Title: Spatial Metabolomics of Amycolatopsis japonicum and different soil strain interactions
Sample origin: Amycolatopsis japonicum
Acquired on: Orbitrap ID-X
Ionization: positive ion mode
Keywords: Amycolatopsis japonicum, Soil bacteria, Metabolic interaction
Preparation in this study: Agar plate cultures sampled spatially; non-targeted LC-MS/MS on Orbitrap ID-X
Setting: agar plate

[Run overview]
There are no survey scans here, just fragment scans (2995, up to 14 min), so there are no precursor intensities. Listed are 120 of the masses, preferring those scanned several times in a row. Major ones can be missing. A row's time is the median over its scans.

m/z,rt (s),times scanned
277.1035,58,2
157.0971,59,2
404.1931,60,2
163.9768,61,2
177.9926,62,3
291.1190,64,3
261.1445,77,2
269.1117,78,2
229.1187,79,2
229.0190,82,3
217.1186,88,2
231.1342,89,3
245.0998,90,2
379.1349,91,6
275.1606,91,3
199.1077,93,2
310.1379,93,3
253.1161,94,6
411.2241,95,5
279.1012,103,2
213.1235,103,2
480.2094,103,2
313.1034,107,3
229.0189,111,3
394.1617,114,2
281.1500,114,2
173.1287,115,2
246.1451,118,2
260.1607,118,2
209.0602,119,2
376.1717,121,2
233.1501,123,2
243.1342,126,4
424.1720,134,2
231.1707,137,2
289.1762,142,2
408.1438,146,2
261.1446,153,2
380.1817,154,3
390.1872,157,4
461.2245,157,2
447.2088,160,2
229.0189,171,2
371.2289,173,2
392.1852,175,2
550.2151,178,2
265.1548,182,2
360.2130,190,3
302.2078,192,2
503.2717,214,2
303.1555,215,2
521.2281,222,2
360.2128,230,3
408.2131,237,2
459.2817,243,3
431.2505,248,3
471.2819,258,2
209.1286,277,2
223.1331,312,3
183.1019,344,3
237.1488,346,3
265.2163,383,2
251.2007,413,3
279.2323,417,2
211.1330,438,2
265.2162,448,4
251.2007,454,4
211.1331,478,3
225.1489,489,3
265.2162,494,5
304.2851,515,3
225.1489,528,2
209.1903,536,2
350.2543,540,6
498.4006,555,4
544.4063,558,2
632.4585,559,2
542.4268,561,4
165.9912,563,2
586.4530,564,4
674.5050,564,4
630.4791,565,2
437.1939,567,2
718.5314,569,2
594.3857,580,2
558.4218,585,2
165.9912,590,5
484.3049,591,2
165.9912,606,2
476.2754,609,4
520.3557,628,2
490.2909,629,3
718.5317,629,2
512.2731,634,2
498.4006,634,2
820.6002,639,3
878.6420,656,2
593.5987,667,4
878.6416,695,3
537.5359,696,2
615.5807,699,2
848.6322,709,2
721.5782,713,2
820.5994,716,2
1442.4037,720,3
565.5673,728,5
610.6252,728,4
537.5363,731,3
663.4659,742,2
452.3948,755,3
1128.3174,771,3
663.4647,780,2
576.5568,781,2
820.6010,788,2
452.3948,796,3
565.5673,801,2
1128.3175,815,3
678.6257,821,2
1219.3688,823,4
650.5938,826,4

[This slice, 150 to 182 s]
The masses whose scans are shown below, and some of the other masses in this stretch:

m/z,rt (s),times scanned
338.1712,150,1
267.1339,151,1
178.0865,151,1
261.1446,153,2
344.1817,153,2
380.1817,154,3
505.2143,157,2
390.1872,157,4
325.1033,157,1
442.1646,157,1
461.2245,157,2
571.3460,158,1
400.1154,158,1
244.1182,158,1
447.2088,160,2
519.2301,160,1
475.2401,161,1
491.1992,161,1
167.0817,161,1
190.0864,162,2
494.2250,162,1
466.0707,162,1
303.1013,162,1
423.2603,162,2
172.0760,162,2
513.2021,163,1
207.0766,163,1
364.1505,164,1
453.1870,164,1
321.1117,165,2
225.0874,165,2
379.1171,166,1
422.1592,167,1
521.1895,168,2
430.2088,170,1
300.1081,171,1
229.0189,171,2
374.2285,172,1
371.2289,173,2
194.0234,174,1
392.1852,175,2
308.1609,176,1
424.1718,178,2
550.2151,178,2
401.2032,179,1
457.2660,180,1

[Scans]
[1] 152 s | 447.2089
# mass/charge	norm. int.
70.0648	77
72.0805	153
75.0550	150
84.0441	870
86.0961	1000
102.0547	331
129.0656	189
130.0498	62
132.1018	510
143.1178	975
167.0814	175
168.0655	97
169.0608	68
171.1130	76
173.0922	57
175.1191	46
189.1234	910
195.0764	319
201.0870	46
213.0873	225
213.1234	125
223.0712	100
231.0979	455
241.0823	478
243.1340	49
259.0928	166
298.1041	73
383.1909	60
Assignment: C18H31N4O9+; most likely C18H30N4O9 as [M+H]+. No structure assigned. Confidence 0.97. Class: Polypeptides.
Peaks: 70.0648: C4H8N+; 72.0805: C4H10N+; 75.0550: C2H7N2O+; 84.0441: C4H6NO+; 86.0961: C5H12N+; 102.0547: C4H8NO2+; 129.0656: C5H9N2O2+; 130.0498: C5H8NO3+; 132.1018: C6H14NO2+; 143.1178: C7H15N2O+; 167.0814: C8H11N2O2+; 168.0655: C8H10NO3+; 169.0608: C7H9N2O3+; 171.1130: C8H15N2O2+; 173.0922: C7H13N2O3+; 175.1191: C6H15N4O2+; 189.1234: C8H17N2O3+; 195.0764: C9H11N2O3+; 201.0870: C8H13N2O4+; 213.0873: C9H13N2O4+; 213.1234: C10H17N2O3+; 223.0712: C10H11N2O4+; 231.0979: C9H15N2O5+; 241.0823: C10H13N2O5+; 243.1340: C11H19N2O4+; 259.0928: C10H15N2O6+; 383.1909: C17H27N4O6+

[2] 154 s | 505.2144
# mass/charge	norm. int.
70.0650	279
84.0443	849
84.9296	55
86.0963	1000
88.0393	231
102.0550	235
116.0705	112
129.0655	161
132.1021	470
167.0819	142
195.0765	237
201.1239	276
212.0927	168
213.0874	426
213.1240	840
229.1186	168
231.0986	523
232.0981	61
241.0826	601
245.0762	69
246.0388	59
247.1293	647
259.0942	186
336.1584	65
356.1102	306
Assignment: Ion formula probably C20H33N4O11+. Confidence 0.51.
Peaks: 70.0650: C4H8N+; 84.0443: C4H6NO+; 86.0963: C5H12N+; 88.0393: C3H6NO2+; 102.0550: C4H8NO2+; 116.0705: C5H10NO2+; 129.0655: C5H9N2O2+; 132.1021: C6H14NO2+; 167.0819: C8H11N2O2+; 195.0765: C9H11N2O3+; 201.1239: C9H17N2O3+; 213.0874: C9H13N2O4+; 213.1240: C10H17N2O3+; 229.1186: C10H17N2O4+; 241.0826: C10H13N2O5+; 245.0762: C9H13N2O6+; 246.0388: C12H8NO5+; 247.1293: C10H19N2O5+; 259.0942: C13H13N3O3+•

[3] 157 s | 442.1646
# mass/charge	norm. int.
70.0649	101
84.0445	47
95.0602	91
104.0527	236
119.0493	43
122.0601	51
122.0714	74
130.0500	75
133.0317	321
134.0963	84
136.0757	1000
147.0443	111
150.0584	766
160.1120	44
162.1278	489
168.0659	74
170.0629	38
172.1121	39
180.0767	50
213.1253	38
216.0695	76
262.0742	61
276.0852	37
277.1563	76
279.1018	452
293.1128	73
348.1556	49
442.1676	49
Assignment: C19H28N3O7S+; most likely C19H27N3O7S as [M+H]+. No structure assigned. Confidence 1.00. Class: Carboxylic acids and derivatives.
Candidates for C19H27N3O7S [M+H]+, with the chance of each: 0.16 CSCCC(NC(=O)CCC(NC(=O)C(N)Cc1ccc(O)cc1)C(=O)O)C(=O)O (in silico); 0.05 Tyr-Glu-Met, CSCCC(NC(=O)C(CCC(=O)O)NC(=O)C(N)Cc1ccc(O)cc1)C(=O)O; 0.79 something else
Peaks: 70.0649: C4H8N+; 84.0445: C4H6NO+; 95.0602: C5H7N2+; 104.0527: C4H10NS+; 119.0493: C8H7O+; 122.0601: C7H8NO+; 122.0714: C6H8N3+; 130.0500: C5H8NO3+; 133.0317: C5H9O2S+; 134.0963: C9H12N+; 136.0757: C8H10NO+; 147.0443: C9H7O2+; 150.0584: C5H12NO2S+; 160.1120: C11H14N+; 162.1278: C11H16N+; 168.0659: C8H10NO3+; 180.0767: C8H10N3O2+; 216.0695: C9H14NO3S+; 262.0742: C10H16NO5S+; 293.1128: C14H17N2O5+; 348.1556: C17H22N3O5+; 442.1676: C19H28N3O7S+ (precursor)

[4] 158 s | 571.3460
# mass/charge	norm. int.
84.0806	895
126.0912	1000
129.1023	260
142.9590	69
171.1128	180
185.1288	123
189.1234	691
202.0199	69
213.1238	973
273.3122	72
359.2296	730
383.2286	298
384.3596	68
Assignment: C26H47N6O8+; most likely C26H46N6O8 as [M+H]+. No structure assigned. Confidence 1.00.
Candidates for C26H46N6O8 [M+H]+, with the chance of each: 0.49 CC(=O)NCCCCC(NC(=O)C(CCCCNC(C)=O)NC(=O)C(CCCCNC(C)=O)NC(C)=O)C(=O)O; 0.06 2,6-bis(2,6-diacetamidohexanoylamino)hexanoic acid, CC(=O)NCCCCC(NC(C)=O)C(=O)NCCCCC(NC(=O)C(CCCCNC(C)=O)NC(C)=O)C(=O)O; 0.45 something else
Peaks: 84.0806: C5H10N+; 126.0912: C7H12NO+; 129.1023: C6H13N2O+; 171.1128: C8H15N2O2+; 185.1288: C9H17N2O2+; 189.1234: C8H17N2O3+; 213.1238: C10H17N2O3+; 359.2296: C16H31N4O5+; 383.2286: C18H31N4O5+

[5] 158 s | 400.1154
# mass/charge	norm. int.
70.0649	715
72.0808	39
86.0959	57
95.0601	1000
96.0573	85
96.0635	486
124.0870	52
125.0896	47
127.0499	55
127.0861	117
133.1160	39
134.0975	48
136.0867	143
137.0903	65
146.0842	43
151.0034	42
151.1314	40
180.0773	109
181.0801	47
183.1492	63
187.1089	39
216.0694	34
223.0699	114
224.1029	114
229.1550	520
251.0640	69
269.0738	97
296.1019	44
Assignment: C14H23N3NaO7S+; most likely C14H23N3O7S as [M+Na]+. No structure assigned. Confidence 0.91. Class: Carboxylic acids and derivatives. Another ion of the same compound would help confirm this.
Peaks: 70.0649: C4H8N+; 86.0959: C5H12N+; 95.0601: C5H7N2+; 124.0870: C6H10N3+; 127.0499: C5H7N2O2+; 127.0861: C6H11N2O+; 136.0867: C7H10N3+; 183.1492: C10H19N2O+; 224.1029: C10H14N3O3+; 229.1550: C11H21N2O3+; 251.0640: C9H12N2NaO5+; 269.0738: C9H14N2NaO6+

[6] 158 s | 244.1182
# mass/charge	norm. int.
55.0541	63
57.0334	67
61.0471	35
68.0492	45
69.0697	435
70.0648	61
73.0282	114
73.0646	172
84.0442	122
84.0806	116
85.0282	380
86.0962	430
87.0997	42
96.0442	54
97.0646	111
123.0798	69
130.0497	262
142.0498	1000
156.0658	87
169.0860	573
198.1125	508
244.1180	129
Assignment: C11H18NO5+; most likely C11H17NO5 as [M+H]+. No structure assigned. Confidence 0.83. Class: Carboxylic acids and derivatives.
Candidates for C11H17NO5 [M+H]+, with the chance of each: 0.37 CC(C)CC(C(=O)O)N1CC(C(=O)O)CC1=O; 0.05 CCC(C)C(C(=O)O)N1CC(C(=O)O)CC1=O; 0.58 something else
Peaks: 55.0541: C4H7+; 57.0334: C3H5O+; 68.0492: C4H6N+; 69.0697: C5H9+; 70.0648: C4H8N+; 73.0282: C3H5O2+; 73.0646: C4H9O+; 84.0442: C4H6NO+; 84.0806: C5H10N+; 85.0282: C4H5O2+; 86.0962: C5H12N+; 96.0442: C5H6NO+; 97.0646: C6H9O+; 123.0798: C8H11O+; 130.0497: C5H8NO3+; 142.0498: C6H8NO3+; 156.0658: C7H10NO3+; 169.0860: C9H13O3+; 198.1125: C10H16NO3+; 244.1180: C11H18NO5+ (precursor)

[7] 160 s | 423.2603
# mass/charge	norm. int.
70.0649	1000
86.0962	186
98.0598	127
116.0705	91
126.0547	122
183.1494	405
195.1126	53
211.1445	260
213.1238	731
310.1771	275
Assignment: C21H35N4O5+; most likely C21H34N4O5 as [M+H]+. No structure assigned. Confidence 0.99. Class: Polypeptides.
Candidates for C21H34N4O5 [M+H]+, with the chance of each: 0.12 CC(C)CC(N)C(=O)N1CCCC1C(=O)N1CCCC1C(=O)N1CCCC1C(=O)O (in silico); 0.09 CCC(C)C(N)C(=O)N1CCCC1C(=O)N1CCCC1C(=O)N1CCCC1C(=O)O (in silico); 0.79 something else
Peaks: 70.0649: C4H8N+; 86.0962: C5H12N+; 98.0598: C5H8NO+; 116.0705: C5H10NO2+; 126.0547: C6H8NO2+; 183.1494: C10H19N2O+; 195.1126: C10H15N2O2+; 211.1445: C11H19N2O2+; 213.1238: C10H17N2O3+

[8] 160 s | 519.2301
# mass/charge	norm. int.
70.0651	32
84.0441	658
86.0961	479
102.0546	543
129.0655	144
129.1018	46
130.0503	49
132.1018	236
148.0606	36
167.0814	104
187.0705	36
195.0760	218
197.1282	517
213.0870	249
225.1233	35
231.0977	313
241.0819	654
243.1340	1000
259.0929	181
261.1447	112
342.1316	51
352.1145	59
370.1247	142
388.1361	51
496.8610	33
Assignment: C21H35N4O11+; most likely C21H34N4O11 as [M+H]+. No structure assigned. Confidence 0.98.
Candidates for C21H34N4O11 [M+H]+, with the chance of each: 0.09 CC(C)CC(NC(=O)C(CCC(=O)O)NC(=O)C(CCC(=O)O)NC(=O)C(N)CCC(=O)O)C(=O)O (in silico); 0.06 CCC(C)C(NC(=O)C(CCC(=O)O)NC(=O)C(CCC(=O)O)NC(=O)C(N)CCC(=O)O)C(=O)O (in silico); 0.85 something else
Peaks: 84.0441: C4H6NO+; 86.0961: C5H12N+; 102.0546: C4H8NO2+; 129.0655: C5H9N2O2+; 129.1018: C6H13N2O+; 130.0503: C5H8NO3+; 132.1018: C6H14NO2+; 167.0814: C8H11N2O2+; 195.0760: C9H11N2O3+; 197.1282: C10H17N2O2+; 213.0870: C9H13N2O4+; 231.0977: C9H15N2O5+; 241.0819: C10H13N2O5+; 243.1340: C11H19N2O4+; 259.0929: C10H15N2O6+; 261.1447: C11H21N2O5+; 370.1247: C15H20N3O8+

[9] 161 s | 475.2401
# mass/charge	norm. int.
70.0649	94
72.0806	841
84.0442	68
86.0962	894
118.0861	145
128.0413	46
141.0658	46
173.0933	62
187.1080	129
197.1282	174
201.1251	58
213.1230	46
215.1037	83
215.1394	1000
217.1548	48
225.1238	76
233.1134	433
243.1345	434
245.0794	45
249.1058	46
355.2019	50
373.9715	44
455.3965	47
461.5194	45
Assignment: C20H35N4O9+; most likely C20H34N4O9 as [M+H]+. No structure assigned. Confidence 0.98. Class: Polypeptides.
Peaks: 70.0649: C4H8N+; 72.0806: C4H10N+; 84.0442: C4H6NO+; 86.0962: C5H12N+; 118.0861: C5H12NO2+; 141.0658: C6H9N2O2+; 187.1080: C8H15N2O3+; 197.1282: C10H17N2O2+; 213.1230: C10H17N2O3+; 215.1394: C10H19N2O3+; 217.1548: C10H21N2O3+; 225.1238: C11H17N2O3+; 233.1134: C9H17N2O5+; 243.1345: C11H19N2O4+

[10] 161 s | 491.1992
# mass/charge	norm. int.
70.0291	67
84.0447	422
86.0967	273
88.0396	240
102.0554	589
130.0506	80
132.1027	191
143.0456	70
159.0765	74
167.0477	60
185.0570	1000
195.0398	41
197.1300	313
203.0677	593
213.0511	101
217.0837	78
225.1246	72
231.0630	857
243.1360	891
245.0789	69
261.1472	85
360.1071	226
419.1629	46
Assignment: C19H31N4O11+; most likely C19H30N4O11 as [M+H]+. No structure assigned. Confidence 0.99. Class: Polypeptides.
Candidates for C19H30N4O11 [M+H]+, with the chance of each: 0.07 CC(C)CC(NC(=O)C(CCC(=O)O)NC(=O)C(CC(=O)O)NC(=O)C(N)CC(=O)O)C(=O)O (in silico); 0.05 CCC(C)C(NC(=O)C(CCC(=O)O)NC(=O)C(CC(=O)O)NC(=O)C(N)CC(=O)O)C(=O)O (in silico); 0.88 something else
Peaks: 70.0291: C3H4NO+; 84.0447: C4H6NO+; 86.0967: C5H12N+; 88.0396: C3H6NO2+; 102.0554: C4H8NO2+; 130.0506: C5H8NO3+; 132.1027: C6H14NO2+; 143.0456: C5H7N2O3+; 159.0765: C6H11N2O3+; 195.0398: C8H7N2O4+; 213.0511: C8H9N2O5+; 231.0630: C11H9N3O3+•; 243.1360: C14H17N3O+•; 360.1071: C18H18NO7+

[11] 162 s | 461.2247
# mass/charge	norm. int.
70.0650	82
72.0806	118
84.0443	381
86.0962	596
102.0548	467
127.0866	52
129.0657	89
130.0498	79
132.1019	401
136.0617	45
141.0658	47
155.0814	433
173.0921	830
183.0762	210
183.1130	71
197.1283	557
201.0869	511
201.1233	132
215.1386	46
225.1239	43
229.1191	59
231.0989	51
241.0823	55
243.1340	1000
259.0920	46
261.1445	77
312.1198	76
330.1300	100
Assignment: C19H33N4O9+; most likely C19H32N4O9 as [M+H]+. No structure assigned. Confidence 0.97. Class: Polypeptides.
Peaks: 70.0650: C4H8N+; 72.0806: C4H10N+; 84.0443: C4H6NO+; 86.0962: C5H12N+; 102.0548: C4H8NO2+; 127.0866: C6H11N2O+; 129.0657: C5H9N2O2+; 130.0498: C5H8NO3+; 132.1019: C6H14NO2+; 141.0658: C6H9N2O2+; 155.0814: C7H11N2O2+; 173.0921: C7H13N2O3+; 183.0762: C8H11N2O3+; 183.1130: C9H15N2O2+; 197.1283: C10H17N2O2+; 201.0869: C8H13N2O4+; 201.1233: C9H17N2O3+; 215.1386: C10H19N2O3+; 225.1239: C11H17N2O3+; 241.0823: C10H13N2O5+; 243.1340: C11H19N2O4+; 259.0920: C10H15N2O6+; 261.1445: C11H21N2O5+; 330.1300: C13H20N3O7+

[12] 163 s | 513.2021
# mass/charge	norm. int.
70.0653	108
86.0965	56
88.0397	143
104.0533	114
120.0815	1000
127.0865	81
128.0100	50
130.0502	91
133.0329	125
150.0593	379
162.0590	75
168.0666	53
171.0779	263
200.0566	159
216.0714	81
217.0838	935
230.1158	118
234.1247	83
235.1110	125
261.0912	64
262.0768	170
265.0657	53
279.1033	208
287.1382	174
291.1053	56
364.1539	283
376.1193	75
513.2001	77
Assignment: C22H33N4O8S+; most likely C22H32N4O8S as [M+H]+. No structure assigned. Confidence 0.97. Class: Carboxylic acids and derivatives.
Candidates for C22H32N4O8S [M+H]+, with the chance of each: 0.09 CSCCC(NC(=O)CCC(NCC(NC(=O)C(N)Cc1ccccc1)C(=O)O)C(=O)O)C(=O)O (in silico); 0.03 CSCCC(NC(=O)CCC(NC(=O)C(CO)NC(=O)C(N)Cc1ccccc1)C(=O)O)C(=O)O (in silico); 0.88 something else
Peaks: 70.0653: C4H8N+; 86.0965: C5H12N+; 88.0397: C3H6NO2+; 104.0533: C4H10NS+; 120.0815: C8H10N+; 127.0865: C6H11N2O+; 130.0502: C5H8NO3+; 162.0590: C6H12NO2S+; 216.0714: C5H14NO8+; 217.0838: C11H11N3O2+•; 230.1158: C12H14N4O+•; 265.0657: C8H13N2O8+; 291.1053: C16H19O3S+; 364.1539: C14H26N3O6S+; 513.2001: C22H33N4O8S+ (precursor)

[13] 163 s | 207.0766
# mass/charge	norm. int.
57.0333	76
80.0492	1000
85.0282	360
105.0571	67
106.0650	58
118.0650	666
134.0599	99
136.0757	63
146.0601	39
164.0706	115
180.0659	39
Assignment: Ion formula C10H11N2O3+; adduct and structure open. Confidence 0.96.
Peaks: 57.0333: C3H5O+; 80.0492: C5H6N+; 85.0282: C4H5O2+; 106.0650: C7H8N+; 118.0650: C8H8N+; 134.0599: C8H8NO+; 136.0757: C8H10NO+; 164.0706: C9H10NO2+

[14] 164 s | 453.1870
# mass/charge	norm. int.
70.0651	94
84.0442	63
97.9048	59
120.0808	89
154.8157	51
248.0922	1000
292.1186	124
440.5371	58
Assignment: Candidate ion formulas, none certain: C21H29N2O9+ 0.60. If right, neutral C21H28N2O9, [M+H]+. Under C21H29N2O9+: assigned product ions: 292.1186 C15H18NO5+, 248.0922 C13H14NO4+, 120.0808 C8H10N+, 84.0442 C4H6NO+, 70.0651 C4H8N+. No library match.

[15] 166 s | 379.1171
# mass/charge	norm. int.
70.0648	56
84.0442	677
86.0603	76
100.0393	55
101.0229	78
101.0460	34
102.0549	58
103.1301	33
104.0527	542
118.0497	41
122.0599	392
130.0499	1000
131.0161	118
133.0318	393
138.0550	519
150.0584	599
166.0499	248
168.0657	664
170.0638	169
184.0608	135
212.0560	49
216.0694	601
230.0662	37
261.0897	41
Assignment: C14H23N2O8S+; most likely C14H22N2O8S as [M+H]+. No structure assigned. Confidence 0.99. Class: Carboxylic acids and derivatives.
Candidates for C14H22N2O8S [M+H]+, with the chance of each: 0.21 CSCCC(NC(=O)CCC(NC(=O)CCC(=O)O)C(=O)O)C(=O)O (in silico); 0.79 something else
Peaks: 70.0648: C4H8N+; 84.0442: C4H6NO+; 86.0603: C4H8NO+; 100.0393: C4H6NO2+; 101.0229: C4H5O3+; 102.0549: C4H8NO2+; 104.0527: C4H10NS+; 118.0497: C4H8NO3+; 122.0599: C7H8NO+; 130.0499: C5H8NO3+; 131.0161: C5H7O2S+; 133.0318: C5H9O2S+; 138.0550: C7H8NO2+; 150.0584: C5H12NO2S+; 166.0499: C8H8NO3+; 168.0657: C8H10NO3+; 170.0638: C8H12NOS+; 184.0608: C8H10NO4+; 212.0560: C9H10NO5+; 216.0694: C9H14NO3S+; 261.0897: C10H17N2O4S+

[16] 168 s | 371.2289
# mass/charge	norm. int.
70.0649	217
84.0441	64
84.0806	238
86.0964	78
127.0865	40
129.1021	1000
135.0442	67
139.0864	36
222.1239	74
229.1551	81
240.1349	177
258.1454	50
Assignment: Ion formula C17H31N4O5+; adduct and structure open. Confidence 1.00.
Candidates, with the chance of each: 0.06 Glu-Lys-Leu, CC(C)CC(NC(=O)C(CCCCN)NC(=O)C(N)CCC(=O)O)C(=O)O as [M+H-H2O]+; 0.04 CC(C)CC(NC(=O)C(CCCCN)NC(=O)C1CCC(=O)N1)C(=O)O as [M+H]+ (in silico); 0.04 Glu-Lys-Ile, CCC(C)C(NC(=O)C(CCCCN)NC(=O)C(N)CCC(=O)O)C(=O)O as [M+H-H2O]+; 0.86 something else
Peaks: 70.0649: C4H8N+; 84.0441: C4H6NO+; 84.0806: C5H10N+; 86.0964: C5H12N+; 127.0865: C6H11N2O+; 129.1021: C6H13N2O+; 135.0442: C8H7O2+; 222.1239: C11H16N3O2+; 229.1551: C11H21N2O3+; 240.1349: C11H18N3O3+; 258.1454: C11H20N3O4+

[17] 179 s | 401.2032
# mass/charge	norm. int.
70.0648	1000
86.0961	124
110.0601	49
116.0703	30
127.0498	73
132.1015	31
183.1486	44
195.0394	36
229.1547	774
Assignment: C17H29N4O7+; most likely C17H28N4O7 as [M+H]+. No structure assigned. Confidence 0.97. Class: Polypeptides.
Candidates for C17H28N4O7 [M+H]+, with the chance of each: 0.09 CCC(C)C(NC(=O)C1CCCN1C(=O)CNC(=O)C(N)CC(=O)O)C(=O)O (in silico); 0.04 CC(C)CC(NC(=O)C1CCCN1C(=O)CNC(=O)C(N)CC(=O)O)C(=O)O (in silico); 0.87 something else
Peaks: 70.0648: C4H8N+; 86.0961: C5H12N+; 110.0601: C6H8NO+; 127.0498: C5H7N2O2+; 183.1486: C10H19N2O+; 229.1547: C11H21N2O3+

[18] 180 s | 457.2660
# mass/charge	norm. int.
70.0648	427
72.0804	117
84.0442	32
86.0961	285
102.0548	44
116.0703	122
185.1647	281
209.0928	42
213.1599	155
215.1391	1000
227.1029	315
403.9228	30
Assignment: C21H37N4O7+; most likely C21H36N4O7 as [M+H]+. No structure assigned. Confidence 0.95.
Candidates for C21H36N4O7 [M+H]+, with the chance of each: 0.07 CCC(C)C(NC(=O)C(N)CCC(=O)O)C(=O)N1CCCC1C(=O)NC(C(=O)O)C(C)C (in silico); 0.04 CC(C)CC(NC(=O)C(N)CCC(=O)O)C(=O)N1CCCC1C(=O)NC(C(=O)O)C(C)C (in silico); 0.89 something else
Peaks: 70.0648: C4H8N+; 72.0804: C4H10N+; 86.0961: C5H12N+; 102.0548: C4H8NO2+; 116.0703: C5H10NO2+; 185.1647: C10H21N2O+; 209.0928: C10H13N2O3+; 213.1599: C11H21N2O2+; 215.1391: C10H19N2O3+; 227.1029: C10H15N2O4+

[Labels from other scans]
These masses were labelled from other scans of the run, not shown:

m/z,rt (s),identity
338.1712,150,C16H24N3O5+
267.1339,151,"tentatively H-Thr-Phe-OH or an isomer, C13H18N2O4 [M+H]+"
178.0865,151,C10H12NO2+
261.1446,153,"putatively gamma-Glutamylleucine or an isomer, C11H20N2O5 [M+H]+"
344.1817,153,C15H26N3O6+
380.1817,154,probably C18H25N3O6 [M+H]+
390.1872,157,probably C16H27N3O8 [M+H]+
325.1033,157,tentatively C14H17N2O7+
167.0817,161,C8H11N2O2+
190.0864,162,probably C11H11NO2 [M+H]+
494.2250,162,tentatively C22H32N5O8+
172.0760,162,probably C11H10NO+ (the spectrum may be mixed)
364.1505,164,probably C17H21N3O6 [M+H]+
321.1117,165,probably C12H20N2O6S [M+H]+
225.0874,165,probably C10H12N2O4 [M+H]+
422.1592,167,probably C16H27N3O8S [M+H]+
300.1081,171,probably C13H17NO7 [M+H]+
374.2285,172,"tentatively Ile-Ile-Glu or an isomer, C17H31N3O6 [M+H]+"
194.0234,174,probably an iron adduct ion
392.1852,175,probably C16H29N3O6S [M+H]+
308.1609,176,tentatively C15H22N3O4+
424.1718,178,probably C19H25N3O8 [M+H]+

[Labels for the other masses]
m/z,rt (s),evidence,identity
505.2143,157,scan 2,tentatively C20H33N4O11+
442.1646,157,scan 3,probably C19H27N3O7S [M+H]+
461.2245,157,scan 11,probably C19H32N4O9 [M+H]+
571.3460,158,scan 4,probably C26H46N6O8 [M+H]+
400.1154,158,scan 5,probably C14H23N3O7S [M+Na]+
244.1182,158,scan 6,probably C11H17NO5 [M+H]+
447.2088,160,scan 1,probably C18H30N4O9 [M+H]+
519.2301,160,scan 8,probably C21H34N4O11 [M+H]+
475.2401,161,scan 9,probably C20H34N4O9 [M+H]+
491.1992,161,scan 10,probably C19H30N4O11 [M+H]+
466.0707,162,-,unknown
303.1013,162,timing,probably [M+H-H2O]+ of the molecule that gives 321.1117 (C12H20N2O6S)
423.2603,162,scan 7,probably C21H34N4O5 [M+H]+
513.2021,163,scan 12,probably C22H32N4O8S [M+H]+
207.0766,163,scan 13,C10H11N2O3+
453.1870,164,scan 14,unknown
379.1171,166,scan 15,probably C14H22N2O8S [M+H]+
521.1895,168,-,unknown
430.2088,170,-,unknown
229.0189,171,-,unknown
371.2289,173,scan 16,C17H31N4O5+
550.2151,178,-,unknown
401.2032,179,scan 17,probably C17H28N4O7 [M+H]+
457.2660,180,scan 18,probably C21H36N4O7 [M+H]+

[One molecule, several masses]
- At 165 s, 2 masses probably come from one molecule, C12H20N2O6S: 321.1117 [M+H]+ and 303.1013 [M+H-H2O]+.